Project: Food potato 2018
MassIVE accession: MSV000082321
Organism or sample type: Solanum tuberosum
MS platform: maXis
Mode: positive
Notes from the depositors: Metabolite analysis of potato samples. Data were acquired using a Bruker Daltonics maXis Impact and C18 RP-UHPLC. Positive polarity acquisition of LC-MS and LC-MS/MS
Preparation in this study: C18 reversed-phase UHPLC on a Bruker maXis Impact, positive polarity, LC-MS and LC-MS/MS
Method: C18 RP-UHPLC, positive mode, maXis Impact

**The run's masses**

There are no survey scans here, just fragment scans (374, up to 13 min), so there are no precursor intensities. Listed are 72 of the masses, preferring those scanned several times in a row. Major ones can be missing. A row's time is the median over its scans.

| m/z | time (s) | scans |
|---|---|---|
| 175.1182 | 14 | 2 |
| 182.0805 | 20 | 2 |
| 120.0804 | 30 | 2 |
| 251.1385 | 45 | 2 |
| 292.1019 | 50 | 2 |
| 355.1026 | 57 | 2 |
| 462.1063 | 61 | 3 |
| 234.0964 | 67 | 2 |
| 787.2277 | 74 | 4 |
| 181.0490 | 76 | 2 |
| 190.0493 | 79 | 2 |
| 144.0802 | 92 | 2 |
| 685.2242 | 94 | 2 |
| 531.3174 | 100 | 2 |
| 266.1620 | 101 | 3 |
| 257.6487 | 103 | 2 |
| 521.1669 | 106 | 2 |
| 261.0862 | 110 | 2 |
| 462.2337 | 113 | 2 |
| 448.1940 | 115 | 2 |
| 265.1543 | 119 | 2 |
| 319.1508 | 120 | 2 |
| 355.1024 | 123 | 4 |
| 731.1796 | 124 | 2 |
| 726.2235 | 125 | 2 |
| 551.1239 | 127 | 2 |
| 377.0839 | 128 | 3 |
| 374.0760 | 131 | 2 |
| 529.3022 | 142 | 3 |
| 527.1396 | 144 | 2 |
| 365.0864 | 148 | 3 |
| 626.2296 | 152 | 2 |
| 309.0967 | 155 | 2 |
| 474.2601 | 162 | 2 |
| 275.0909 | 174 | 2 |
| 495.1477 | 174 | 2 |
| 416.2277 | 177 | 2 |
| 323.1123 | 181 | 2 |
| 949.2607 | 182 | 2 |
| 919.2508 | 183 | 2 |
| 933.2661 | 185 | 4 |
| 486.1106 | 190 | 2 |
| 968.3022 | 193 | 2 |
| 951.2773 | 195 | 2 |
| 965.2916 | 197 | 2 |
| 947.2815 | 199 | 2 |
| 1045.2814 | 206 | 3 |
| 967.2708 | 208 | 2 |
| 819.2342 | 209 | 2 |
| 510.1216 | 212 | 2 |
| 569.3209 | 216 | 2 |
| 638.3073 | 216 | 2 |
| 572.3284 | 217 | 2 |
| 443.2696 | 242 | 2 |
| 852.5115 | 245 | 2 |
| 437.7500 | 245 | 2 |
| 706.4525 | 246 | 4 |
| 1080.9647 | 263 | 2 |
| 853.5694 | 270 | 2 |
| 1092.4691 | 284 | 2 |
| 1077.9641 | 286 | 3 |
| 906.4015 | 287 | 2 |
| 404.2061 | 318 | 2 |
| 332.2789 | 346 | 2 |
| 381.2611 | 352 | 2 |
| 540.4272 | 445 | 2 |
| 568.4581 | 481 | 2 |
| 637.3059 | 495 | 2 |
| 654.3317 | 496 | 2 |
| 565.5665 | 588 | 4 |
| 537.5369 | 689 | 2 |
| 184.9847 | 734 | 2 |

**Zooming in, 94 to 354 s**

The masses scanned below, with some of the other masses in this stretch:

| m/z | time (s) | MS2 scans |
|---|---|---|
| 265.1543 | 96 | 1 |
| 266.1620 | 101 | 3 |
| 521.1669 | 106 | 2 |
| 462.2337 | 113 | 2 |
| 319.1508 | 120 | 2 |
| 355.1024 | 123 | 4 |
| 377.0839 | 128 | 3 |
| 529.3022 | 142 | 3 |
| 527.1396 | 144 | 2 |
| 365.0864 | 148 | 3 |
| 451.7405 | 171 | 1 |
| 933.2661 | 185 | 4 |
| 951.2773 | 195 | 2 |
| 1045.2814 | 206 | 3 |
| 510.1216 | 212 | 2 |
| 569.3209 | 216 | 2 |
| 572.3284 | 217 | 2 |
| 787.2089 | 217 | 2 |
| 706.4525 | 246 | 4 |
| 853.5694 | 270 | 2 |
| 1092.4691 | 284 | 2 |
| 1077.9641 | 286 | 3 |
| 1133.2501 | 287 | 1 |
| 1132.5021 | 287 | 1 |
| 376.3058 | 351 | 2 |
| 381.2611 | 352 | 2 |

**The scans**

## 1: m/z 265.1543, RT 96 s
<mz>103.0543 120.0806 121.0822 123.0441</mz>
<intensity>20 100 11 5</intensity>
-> [M+H]+ of C14H20N2O3; a weak lead is Phenylalanylvaline, CC(C)C(NC(=O)C(N)Cc1ccccc1)C(=O)O or something close to it.
Fragment ions: 103.0543 C8H7+; 120.0806 C8H10N+; 123.0441 C7H7O2+

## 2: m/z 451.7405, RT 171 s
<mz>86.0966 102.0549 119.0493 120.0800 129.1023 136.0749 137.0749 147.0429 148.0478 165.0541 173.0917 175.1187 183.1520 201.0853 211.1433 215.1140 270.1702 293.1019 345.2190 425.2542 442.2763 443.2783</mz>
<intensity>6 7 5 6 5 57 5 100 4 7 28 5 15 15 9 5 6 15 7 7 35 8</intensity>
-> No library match. Formula: undetermined. Small ions: 102.0549 C4H8NO2+, 86.0966 C5H12N+.

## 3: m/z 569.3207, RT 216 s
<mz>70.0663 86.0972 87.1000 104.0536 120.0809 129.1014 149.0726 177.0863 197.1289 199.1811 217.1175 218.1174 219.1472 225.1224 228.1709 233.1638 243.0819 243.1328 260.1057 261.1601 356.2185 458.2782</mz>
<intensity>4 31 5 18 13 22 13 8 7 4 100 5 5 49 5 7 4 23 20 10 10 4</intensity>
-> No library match. Formula: undetermined. Small ions: 120.0809 C8H10N+, 86.0972 C5H12N+. Often a marker: 86.0972 (leucine or isoleucine immonium); isomers are possible.

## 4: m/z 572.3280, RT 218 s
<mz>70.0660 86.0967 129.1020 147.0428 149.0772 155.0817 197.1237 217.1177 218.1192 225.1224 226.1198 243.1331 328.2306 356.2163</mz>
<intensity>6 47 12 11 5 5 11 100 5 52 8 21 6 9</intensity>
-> Ion C26H46N5O9+, likely [M+H]+ of C26H45N5O9; structure open. Likely class: Polypeptides.
Fragment ions: 70.0660 C4H8N+; 86.0967 C5H12N+; 129.1020 C6H13N2O+; 147.0428 C9H7O2+; 155.0817 C7H11N2O2+; 197.1237 C5H17N4O4+; 217.1177 C9H17N2O4+; 225.1224 C11H17N2O3+; 243.1331 C11H19N2O4+; 328.2306 C15H30N5O3+; 356.2163 C17H30N3O5+

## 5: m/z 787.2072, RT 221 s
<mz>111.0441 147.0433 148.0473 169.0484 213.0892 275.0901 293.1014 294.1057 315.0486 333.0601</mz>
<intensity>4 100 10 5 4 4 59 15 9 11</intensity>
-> Best ion formula, uncertain: C37H39O19+.
Fragment ions: 111.0441 C6H7O2+; 147.0433 C9H7O2+; 169.0484 C8H9O4+; 275.0901 C15H15O5+; 293.1014 C15H17O6+; 315.0486 C16H11O7+; 333.0601 C16H13O8+

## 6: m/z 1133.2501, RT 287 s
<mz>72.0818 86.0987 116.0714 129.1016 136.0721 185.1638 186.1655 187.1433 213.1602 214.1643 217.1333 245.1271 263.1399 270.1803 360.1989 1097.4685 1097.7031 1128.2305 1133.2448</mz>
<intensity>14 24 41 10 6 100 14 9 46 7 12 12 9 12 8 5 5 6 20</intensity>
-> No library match. Formula: undetermined. Small ions: 116.0714 C5H10NO2+, 72.0818 C4H10N+.

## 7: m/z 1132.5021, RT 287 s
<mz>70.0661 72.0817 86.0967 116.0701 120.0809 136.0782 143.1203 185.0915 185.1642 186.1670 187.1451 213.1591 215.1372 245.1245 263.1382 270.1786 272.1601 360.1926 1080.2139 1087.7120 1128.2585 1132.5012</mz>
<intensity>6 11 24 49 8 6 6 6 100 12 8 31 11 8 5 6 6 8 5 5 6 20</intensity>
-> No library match. Formula: undetermined. Small ions: 120.0809 C8H10N+, 116.0701 C5H10NO2+, 86.0967 C5H12N+, 72.0817 C4H10N+, 70.0661 C4H8N+. Often a marker: 86.0967 (leucine or isoleucine immonium); isomers are possible.

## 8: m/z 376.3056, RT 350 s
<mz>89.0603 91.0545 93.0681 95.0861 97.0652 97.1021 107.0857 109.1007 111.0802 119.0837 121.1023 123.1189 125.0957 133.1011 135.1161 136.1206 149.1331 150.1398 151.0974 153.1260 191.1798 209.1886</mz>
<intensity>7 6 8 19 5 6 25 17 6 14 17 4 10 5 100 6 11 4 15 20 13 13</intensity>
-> Ion C20H42NO5+, likely [M+NH4]+ of C20H38O5; structure open.
Fragment ions: 91.0545 C7H7+; 95.0861 C7H11+; 97.0652 C6H9O+; 97.1021 C7H13+; 107.0857 C8H11+; 109.1007 C8H13+; 111.0802 C7H11O+; 119.0837 C9H11+; 125.0957 C8H13O+; 133.1011 C10H13+; 135.1161 C10H15+; 149.1331 C11H17+; 151.0974 C6H15O4+; 153.1260 C10H17O+; 191.1798 C14H23+

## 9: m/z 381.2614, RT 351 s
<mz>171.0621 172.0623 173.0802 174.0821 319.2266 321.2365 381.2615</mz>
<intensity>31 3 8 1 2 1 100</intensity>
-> Appears at about the same time as scan 8, and the two masses fit one molecule, C20H38O5, as [M+NH4]+ there and [M+Na]+ here. That would make the ion C20H38NaO5+.
Fragment ions: 171.0621 C6H12NaO4+; 173.0802 C8H13O4+; 381.2615 C20H38NaO5+ (precursor)

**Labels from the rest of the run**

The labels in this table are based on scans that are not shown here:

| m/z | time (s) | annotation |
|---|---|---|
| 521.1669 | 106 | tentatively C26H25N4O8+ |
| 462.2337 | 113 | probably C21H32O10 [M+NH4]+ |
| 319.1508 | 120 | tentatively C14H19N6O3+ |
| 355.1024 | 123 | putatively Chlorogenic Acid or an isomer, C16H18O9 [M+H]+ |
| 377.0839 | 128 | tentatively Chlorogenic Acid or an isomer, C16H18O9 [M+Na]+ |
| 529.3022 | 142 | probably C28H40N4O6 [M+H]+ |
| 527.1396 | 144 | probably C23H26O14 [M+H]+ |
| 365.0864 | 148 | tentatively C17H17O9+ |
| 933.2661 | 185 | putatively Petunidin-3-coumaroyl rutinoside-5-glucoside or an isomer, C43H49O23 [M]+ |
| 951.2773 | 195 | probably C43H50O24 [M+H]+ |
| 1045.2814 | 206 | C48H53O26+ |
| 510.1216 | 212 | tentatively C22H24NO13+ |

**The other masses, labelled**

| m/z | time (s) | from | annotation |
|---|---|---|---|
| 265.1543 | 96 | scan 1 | tentatively Phenylalanylvaline or an isomer, C14H20N2O3 [M+H]+ |
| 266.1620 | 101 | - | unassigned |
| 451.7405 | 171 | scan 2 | unassigned |
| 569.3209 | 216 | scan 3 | unassigned |
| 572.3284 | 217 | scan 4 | probably C26H45N5O9 [M+H]+ |
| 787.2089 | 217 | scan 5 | tentatively C37H39O19+ |
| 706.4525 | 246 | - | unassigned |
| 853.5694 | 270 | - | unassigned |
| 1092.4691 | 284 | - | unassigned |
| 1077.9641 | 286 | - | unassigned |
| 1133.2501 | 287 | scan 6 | unassigned |
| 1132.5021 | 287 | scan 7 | unassigned |
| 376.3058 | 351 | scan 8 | probably C20H38O5 [M+NH4]+ |
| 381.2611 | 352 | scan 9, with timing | probably [M+Na]+ of the molecule that gives 376.3058 (C20H38O5) |

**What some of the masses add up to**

- At 351 s, 2 masses probably come from one molecule, C20H38O5: 376.3058 [M+NH4]+ and 381.2611 [M+Na]+.